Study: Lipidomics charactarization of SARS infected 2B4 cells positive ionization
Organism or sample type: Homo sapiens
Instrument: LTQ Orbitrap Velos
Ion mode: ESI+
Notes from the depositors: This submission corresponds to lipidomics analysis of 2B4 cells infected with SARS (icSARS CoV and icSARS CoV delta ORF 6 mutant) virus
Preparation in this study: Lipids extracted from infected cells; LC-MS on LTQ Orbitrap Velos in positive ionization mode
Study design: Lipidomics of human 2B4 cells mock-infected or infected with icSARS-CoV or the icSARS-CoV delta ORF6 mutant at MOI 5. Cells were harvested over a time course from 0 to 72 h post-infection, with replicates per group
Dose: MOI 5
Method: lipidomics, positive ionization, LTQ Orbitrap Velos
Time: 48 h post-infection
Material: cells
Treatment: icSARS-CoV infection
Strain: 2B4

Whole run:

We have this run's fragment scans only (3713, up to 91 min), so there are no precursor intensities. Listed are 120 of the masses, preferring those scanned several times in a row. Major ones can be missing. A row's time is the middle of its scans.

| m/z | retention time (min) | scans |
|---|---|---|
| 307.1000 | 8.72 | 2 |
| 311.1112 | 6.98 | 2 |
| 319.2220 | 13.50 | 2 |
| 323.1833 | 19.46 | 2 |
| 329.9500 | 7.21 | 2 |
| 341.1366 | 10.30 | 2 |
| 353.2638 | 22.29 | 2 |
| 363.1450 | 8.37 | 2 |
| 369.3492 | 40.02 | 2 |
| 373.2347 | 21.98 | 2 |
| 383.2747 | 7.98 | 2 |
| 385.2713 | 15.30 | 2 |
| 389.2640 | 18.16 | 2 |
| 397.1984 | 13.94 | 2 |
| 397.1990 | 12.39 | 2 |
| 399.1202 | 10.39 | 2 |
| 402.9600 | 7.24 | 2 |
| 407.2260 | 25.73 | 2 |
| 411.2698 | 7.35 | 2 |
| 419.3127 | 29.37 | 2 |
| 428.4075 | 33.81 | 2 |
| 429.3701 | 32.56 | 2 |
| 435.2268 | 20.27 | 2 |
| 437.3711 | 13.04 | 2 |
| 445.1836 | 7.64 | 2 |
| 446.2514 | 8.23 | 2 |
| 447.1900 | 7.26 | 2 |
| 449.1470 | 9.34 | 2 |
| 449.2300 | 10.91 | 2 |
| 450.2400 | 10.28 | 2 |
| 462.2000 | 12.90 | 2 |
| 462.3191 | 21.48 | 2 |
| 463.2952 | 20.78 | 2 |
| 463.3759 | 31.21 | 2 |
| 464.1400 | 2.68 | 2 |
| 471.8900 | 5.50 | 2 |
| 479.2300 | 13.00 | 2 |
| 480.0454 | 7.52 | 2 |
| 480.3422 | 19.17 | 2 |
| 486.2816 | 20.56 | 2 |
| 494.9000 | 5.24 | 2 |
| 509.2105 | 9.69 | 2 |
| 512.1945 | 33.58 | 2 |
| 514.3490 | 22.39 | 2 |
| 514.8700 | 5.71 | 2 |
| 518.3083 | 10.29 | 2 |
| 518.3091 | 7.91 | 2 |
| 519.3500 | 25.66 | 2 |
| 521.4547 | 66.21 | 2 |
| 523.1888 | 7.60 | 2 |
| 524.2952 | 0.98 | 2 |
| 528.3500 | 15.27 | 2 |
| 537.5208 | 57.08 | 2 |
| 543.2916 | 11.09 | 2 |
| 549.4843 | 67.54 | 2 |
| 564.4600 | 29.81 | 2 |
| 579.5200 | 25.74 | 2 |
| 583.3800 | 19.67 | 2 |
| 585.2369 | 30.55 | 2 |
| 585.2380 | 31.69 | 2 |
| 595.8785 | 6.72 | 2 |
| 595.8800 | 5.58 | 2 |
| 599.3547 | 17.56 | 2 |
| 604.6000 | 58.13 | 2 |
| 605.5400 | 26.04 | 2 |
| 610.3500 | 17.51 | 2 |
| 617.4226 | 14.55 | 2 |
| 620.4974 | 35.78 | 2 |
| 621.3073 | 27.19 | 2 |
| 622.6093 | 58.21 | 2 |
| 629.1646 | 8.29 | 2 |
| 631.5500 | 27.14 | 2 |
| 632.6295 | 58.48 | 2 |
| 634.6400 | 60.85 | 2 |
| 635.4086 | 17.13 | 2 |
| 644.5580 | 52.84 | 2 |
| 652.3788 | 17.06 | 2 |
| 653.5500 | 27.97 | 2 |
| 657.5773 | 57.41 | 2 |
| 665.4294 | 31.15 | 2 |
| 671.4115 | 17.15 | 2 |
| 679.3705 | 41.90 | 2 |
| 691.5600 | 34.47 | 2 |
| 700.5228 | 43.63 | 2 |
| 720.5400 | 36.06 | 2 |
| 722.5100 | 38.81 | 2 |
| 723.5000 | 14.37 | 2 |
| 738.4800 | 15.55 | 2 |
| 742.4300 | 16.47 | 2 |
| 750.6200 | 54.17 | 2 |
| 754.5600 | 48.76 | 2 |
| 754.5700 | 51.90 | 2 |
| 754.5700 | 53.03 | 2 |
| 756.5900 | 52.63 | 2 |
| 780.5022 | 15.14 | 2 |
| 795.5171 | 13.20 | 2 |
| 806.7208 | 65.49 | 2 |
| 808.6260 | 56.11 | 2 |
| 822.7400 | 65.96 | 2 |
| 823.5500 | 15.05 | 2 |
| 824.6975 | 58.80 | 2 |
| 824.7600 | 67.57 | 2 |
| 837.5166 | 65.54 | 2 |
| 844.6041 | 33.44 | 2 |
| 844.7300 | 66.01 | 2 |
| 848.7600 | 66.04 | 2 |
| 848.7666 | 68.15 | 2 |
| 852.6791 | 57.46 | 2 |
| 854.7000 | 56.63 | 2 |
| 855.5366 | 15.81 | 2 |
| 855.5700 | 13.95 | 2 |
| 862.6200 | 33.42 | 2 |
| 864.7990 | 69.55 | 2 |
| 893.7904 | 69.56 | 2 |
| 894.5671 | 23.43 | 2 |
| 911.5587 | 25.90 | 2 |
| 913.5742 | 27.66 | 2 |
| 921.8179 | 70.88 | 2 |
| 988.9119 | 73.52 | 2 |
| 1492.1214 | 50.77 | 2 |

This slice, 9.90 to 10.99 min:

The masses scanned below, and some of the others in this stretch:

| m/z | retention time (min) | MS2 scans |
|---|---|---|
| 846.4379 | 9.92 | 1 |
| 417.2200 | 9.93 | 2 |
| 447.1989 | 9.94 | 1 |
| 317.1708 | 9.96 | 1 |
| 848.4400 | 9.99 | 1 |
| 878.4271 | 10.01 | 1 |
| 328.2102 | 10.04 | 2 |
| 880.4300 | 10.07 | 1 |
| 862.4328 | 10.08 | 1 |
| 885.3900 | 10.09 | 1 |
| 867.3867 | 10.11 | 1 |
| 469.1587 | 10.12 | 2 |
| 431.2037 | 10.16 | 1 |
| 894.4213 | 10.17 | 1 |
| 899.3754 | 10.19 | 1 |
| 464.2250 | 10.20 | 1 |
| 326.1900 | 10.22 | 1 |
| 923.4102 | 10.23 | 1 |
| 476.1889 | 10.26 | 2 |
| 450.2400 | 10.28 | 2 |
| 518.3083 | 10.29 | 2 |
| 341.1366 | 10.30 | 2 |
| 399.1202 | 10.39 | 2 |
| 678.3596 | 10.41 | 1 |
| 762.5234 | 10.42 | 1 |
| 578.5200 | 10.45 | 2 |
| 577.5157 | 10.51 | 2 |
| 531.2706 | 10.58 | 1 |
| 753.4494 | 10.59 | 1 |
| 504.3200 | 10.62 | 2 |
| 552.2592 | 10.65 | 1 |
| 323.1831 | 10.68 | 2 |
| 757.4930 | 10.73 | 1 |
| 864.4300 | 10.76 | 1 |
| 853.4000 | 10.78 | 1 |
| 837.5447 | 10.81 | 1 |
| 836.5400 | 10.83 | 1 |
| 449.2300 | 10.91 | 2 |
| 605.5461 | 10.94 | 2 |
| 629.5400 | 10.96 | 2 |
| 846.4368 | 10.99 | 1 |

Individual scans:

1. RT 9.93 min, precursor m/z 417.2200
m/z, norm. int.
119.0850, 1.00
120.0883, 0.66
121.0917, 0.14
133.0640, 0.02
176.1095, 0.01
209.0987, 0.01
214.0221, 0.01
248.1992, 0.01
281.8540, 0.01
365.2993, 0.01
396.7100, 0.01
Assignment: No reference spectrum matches. Candidate ion formulas, none certain: C19H33N2O8+ 0.13. Fragments with one fitting formula: 119.0850 C9H11+.

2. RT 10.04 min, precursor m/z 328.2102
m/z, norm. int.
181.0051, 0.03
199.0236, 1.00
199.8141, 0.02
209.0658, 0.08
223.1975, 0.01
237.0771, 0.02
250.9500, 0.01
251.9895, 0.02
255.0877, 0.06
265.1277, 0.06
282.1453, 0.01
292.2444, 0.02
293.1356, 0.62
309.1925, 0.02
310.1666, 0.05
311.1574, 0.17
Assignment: The ion is C17H30NO5+. This scan alone may not settle the call. Much of the strong signal is not assigned to this ion.

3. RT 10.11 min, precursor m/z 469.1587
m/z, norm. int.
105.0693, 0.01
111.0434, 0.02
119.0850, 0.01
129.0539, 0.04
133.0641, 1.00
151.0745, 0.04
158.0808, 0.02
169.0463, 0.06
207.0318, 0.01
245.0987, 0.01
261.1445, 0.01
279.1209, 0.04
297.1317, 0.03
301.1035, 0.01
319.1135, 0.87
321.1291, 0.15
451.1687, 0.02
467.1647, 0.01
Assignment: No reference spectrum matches. Candidate ion formulas, none certain: C27H26NaO6+ 0.12.

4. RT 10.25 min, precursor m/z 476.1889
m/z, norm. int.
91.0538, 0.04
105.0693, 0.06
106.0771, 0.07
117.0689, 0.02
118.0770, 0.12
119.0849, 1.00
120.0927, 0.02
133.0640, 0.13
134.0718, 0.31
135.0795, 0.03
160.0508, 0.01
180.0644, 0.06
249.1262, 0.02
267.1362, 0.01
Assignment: Ion formula probably C24H30NO9+. This scan alone may not settle the call.
Peak assignments:
  91.0538 C7H7+
  105.0693 C8H9+
  118.0770 C9H10+•
  119.0849 C9H11+
  133.0640 C9H9O+
  134.0718 C9H10O+•
  180.0644 C9H10NO3+

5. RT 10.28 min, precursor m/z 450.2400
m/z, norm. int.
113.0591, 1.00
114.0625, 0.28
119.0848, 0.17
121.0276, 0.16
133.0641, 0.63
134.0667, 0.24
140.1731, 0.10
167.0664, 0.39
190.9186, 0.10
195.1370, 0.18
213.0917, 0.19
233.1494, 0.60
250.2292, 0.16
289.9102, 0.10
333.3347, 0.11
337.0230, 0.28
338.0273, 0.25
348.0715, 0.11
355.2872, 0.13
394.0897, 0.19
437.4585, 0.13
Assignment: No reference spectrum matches. Formula: undetermined. Fragments with one fitting formula: 119.0848 C9H11+, 113.0591 C6H9O2+.

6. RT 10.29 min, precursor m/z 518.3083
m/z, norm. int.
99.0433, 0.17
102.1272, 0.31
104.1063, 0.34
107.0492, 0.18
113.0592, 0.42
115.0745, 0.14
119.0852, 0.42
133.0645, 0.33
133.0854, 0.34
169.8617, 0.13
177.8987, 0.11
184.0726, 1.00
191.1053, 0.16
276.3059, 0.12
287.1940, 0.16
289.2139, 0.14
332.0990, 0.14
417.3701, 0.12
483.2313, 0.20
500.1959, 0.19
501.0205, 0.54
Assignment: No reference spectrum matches. Formula: undetermined. Fragments with one fitting formula: 133.0854 C6H13O3+, 119.0852 C9H11+, 113.0592 C6H9O2+, 107.0492 C7H7O+, 104.1063 C5H14NO+, 102.1272 C6H16N+. Often a marker: 133.0854 (polyethylene glycol unit), 104.1063 (choline); isomers are possible.

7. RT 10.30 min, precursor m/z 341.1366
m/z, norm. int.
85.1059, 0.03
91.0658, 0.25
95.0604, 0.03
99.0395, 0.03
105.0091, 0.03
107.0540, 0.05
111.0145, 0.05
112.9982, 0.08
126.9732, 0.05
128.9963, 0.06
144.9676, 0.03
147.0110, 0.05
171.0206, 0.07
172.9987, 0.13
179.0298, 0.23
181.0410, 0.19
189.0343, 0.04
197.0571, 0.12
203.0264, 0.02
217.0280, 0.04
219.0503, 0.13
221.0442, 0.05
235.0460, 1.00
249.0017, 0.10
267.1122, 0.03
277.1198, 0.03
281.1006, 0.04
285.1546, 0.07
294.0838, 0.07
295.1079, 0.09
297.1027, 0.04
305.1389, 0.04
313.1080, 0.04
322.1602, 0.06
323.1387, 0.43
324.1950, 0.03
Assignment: The ion is C20H21O5+. This scan alone may not settle the call. Much of the strong signal is not assigned to this ion.

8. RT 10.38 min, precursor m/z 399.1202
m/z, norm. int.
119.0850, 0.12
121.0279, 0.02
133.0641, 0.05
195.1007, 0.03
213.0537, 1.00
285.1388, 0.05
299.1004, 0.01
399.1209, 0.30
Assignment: Ion formula probably C25H19O5+. Class: Benzene and substituted derivatives.
Peak assignments:
  119.0850 C9H11+
  133.0641 C9H9O+
  213.0537 C13H9O3+ (loss of C12H10O2)
  399.1209 C25H19O5+ precursor
Chance of each structure for C25H18O5 [M+H]+:
  bis[4-(4-hydroxyphenoxy)phenyl]methanone, O=C(c1ccc(Oc2ccc(O)cc2)cc1)c1ccc(Oc2ccc(O)cc2)cc1 0.24
  bis[4-hydroxy-2-(4-hydroxyphenyl)phenyl]methanone, O=C(c1ccc(O)cc1-c1ccc(O)cc1)c1ccc(O)cc1-c1ccc(O)cc1 0.09
  bis[4-(3-hydroxyphenoxy)phenyl]methanone, O=C(c1ccc(Oc2cccc(O)c2)cc1)c1ccc(Oc2cccc(O)c2)cc1 0.07
  bis[4-(2-hydroxyphenoxy)phenyl]methanone, O=C(c1ccc(Oc2ccccc2O)cc1)c1ccc(Oc2ccccc2O)cc1 0.05
  bis[3-hydroxy-2-(4-hydroxyphenyl)phenyl]methanone, O=C(c1cccc(O)c1-c1ccc(O)cc1)c1cccc(O)c1-c1ccc(O)cc1 0.04
  something else 0.51

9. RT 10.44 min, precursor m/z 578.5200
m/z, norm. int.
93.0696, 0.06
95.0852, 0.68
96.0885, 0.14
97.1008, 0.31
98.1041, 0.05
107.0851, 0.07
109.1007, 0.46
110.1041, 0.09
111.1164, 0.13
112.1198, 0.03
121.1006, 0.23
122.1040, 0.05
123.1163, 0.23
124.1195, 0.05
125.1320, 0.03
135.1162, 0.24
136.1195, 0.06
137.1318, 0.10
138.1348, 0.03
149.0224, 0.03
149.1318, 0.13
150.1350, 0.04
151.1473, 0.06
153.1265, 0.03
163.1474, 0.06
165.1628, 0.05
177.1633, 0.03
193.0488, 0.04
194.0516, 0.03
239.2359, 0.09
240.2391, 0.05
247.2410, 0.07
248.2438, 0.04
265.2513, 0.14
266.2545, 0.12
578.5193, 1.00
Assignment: Ion formula probably C37H69O4+.

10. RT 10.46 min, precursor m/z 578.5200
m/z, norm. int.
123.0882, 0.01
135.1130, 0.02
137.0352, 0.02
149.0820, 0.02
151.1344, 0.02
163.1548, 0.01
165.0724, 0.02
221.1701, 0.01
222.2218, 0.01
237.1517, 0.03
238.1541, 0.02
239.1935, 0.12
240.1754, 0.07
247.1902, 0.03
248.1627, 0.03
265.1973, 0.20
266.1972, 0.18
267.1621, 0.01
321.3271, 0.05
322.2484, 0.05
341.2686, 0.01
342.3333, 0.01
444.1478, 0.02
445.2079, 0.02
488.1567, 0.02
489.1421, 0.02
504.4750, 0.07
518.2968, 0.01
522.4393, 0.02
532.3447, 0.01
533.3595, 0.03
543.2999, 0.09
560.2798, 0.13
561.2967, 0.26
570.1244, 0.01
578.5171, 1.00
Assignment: Ion formula probably C37H69O4+. The selected precursor is its M+1 isotope peak.

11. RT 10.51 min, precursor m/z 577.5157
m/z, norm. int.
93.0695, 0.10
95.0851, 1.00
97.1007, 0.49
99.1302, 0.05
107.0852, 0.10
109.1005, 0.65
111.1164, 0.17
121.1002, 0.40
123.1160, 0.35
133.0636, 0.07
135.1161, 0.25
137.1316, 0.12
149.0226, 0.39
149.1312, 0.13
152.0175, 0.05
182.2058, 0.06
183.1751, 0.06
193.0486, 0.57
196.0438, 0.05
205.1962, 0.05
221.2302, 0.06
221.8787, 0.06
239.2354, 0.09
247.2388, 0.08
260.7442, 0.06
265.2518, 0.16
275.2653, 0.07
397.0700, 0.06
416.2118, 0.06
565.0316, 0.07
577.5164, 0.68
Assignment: C37H69O4+; most likely C37H70O5 as [M+H-H2O]+. No structure assigned. Class: Glycerolipids.
Peak assignments:
  93.0695 C7H9+
  95.0851 C7H11+
  97.1007 C7H13+
  107.0852 C8H11+
  109.1005 C8H13+
  111.1164 C8H15+
  121.1002 C9H13+
  123.1160 C9H15+
  133.0636 C9H9O+
  135.1161 C10H15+
  137.1316 C10H17+
  149.1312 C11H17+
  239.2354 C16H31O+
  265.2518 C18H33O+
  577.5164 C37H69O4+ precursor

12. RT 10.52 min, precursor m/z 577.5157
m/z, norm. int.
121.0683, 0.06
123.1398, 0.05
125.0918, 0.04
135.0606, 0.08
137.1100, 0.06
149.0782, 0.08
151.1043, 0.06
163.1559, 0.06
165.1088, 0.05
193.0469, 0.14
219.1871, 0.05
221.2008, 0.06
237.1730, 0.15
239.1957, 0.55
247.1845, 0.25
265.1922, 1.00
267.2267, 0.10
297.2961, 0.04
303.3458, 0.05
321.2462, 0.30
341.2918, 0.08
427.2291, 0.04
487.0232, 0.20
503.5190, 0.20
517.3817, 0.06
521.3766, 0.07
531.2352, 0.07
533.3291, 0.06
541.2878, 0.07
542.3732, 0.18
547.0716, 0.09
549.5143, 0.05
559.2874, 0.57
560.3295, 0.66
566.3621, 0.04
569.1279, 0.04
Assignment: The ion is C37H69O4+. This scan alone may not settle the call.

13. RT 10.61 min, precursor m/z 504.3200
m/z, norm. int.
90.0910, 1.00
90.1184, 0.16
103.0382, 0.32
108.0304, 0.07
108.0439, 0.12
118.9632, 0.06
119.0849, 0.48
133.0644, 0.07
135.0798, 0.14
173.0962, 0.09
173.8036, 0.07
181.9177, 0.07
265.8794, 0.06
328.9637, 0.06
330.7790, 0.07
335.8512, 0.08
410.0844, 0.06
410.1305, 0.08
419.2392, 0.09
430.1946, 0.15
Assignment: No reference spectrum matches. Formula: undetermined. Fragments with one fitting formula: 135.0798 C9H11O+, 119.0849 C9H11+, 108.0439 C6H6NO+, 103.0382 C4H7O3+, 90.0910 C4H12NO+.

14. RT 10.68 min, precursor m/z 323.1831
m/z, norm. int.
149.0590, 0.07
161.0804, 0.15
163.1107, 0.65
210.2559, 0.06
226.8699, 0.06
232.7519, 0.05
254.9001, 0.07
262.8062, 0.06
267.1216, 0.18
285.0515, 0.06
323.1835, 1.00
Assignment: Ion formula probably C18H27O5+.
Peak assignments:
  149.0590 C9H9O2+ (loss of C9H18O3)
  161.0804 C7H13O4+ (loss of C11H14O)
  163.1107 C11H15O+ (loss of C7H12O4)
  267.1216 C14H19O5+ (loss of C4H8)
  323.1835 C18H27O5+ precursor

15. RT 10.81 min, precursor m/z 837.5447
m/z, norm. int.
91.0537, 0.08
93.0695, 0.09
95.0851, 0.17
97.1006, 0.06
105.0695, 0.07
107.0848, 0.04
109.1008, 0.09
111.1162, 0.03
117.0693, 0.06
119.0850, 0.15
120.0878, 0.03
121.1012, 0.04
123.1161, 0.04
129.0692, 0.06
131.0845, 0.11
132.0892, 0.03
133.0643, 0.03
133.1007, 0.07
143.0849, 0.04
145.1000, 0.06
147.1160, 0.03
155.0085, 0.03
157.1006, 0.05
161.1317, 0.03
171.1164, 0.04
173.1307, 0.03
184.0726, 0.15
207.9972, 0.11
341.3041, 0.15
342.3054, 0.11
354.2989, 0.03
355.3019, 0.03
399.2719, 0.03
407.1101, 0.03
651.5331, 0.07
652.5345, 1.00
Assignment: The ion is C46H79NO10P+. The selected precursor is its M+1 isotope peak.

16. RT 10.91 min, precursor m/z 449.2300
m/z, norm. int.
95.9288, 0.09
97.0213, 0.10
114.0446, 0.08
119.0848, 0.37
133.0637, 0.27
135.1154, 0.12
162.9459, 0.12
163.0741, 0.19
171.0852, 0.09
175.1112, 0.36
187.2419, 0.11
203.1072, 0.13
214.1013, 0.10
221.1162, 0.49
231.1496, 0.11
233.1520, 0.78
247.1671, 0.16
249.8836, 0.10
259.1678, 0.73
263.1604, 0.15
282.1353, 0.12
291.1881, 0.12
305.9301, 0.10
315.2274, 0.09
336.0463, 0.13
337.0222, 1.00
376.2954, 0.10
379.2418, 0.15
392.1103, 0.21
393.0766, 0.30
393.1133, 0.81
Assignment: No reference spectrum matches. Formula: undetermined. Fragments with one fitting formula: 135.1154 C10H15+, 119.0848 C9H11+.

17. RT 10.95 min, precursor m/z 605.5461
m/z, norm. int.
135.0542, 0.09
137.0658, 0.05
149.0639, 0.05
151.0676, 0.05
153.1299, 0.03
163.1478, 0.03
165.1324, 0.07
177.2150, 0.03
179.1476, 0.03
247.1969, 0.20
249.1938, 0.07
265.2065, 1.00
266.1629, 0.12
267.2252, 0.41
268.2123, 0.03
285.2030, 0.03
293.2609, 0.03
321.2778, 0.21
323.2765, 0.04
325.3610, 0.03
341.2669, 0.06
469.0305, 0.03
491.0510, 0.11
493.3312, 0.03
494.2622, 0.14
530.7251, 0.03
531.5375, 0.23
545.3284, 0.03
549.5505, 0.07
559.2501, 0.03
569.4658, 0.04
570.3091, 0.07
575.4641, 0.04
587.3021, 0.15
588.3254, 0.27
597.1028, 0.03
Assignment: The ion is C39H73O4+. This scan alone may not settle the call.

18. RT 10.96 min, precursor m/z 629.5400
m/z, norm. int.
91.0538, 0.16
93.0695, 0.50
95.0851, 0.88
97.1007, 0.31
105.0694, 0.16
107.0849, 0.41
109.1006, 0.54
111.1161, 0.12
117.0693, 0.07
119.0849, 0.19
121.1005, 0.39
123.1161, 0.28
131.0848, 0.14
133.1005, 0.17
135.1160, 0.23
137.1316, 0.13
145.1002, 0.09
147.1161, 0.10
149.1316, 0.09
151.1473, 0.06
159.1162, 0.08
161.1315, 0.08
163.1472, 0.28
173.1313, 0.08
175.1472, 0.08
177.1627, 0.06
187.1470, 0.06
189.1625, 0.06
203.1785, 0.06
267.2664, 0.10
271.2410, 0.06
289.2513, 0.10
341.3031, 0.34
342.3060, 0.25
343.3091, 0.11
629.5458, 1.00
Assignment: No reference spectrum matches. Candidate ion formulas, none certain: C36H73N2O6+ 0.11. Fragments with one fitting formula: 173.1313 C13H17+, 163.1472 C12H19+, 161.1315 C12H17+, 159.1162 C12H15+, 151.1473 C11H19+, 149.1316 C11H17+, 147.1161 C11H15+, 145.1002 C11H13+, 137.1316 C10H17+, 135.1160 C10H15+, 133.1005 C10H13+, 131.0848 C10H11+, 123.1161 C9H15+, 121.1005 C9H13+, 119.0849 C9H11+, 117.0693 C9H9+, 111.1161 C8H15+, 109.1006 C8H13+, 107.0849 C8H11+, 105.0694 C8H9+, 97.1007 C7H13+, 95.0851 C7H11+, 93.0695 C7H9+, 91.0538 C7H7+. Often a marker: 91.0538 (benzyl or tropylium); isomers are possible.

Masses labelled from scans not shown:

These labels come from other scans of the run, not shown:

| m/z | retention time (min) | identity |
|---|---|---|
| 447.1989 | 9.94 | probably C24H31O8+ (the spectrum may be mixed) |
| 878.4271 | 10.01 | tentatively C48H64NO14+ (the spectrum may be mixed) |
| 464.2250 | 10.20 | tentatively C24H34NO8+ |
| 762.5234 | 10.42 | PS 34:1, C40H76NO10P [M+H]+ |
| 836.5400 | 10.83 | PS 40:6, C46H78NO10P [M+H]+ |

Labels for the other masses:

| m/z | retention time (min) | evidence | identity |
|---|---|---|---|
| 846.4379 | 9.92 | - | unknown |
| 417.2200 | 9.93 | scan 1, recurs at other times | unknown (perhaps background, or a peak's tail) |
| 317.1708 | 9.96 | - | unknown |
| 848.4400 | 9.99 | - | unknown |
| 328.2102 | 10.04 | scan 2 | probably C17H30NO5+ (the spectrum may be mixed) |
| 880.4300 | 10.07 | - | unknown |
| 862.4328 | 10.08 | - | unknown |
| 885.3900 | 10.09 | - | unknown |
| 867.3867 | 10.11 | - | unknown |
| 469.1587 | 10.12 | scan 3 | unknown |
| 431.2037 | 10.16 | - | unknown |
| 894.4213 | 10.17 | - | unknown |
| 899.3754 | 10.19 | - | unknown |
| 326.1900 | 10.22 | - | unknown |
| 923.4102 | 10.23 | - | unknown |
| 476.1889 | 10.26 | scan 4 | tentatively C24H30NO9+ |
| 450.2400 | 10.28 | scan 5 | unknown |
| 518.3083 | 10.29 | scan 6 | unknown |
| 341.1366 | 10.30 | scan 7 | probably C20H21O5+ (the spectrum may be mixed) |
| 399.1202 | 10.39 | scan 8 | tentatively C25H19O5+ |
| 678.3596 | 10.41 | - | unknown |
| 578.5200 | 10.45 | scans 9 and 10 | perhaps an isotope peak of C37H69O4+ |
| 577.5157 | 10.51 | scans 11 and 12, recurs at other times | probably C37H70O5 [M+H-H2O]+ (perhaps background, or a peak's tail) |
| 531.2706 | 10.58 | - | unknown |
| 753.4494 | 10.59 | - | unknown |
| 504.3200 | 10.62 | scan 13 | unknown |
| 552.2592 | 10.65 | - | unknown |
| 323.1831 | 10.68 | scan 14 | tentatively C18H27O5+ |
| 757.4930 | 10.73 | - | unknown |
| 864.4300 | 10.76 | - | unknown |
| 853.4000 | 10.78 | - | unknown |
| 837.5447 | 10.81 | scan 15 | perhaps an isotope peak of C46H79NO10P+ |
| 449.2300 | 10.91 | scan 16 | unknown |
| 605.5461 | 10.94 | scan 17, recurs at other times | probably C39H73O4+ (perhaps background, or a peak's tail) |
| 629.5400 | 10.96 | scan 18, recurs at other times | unknown (perhaps background, or a peak's tail) |
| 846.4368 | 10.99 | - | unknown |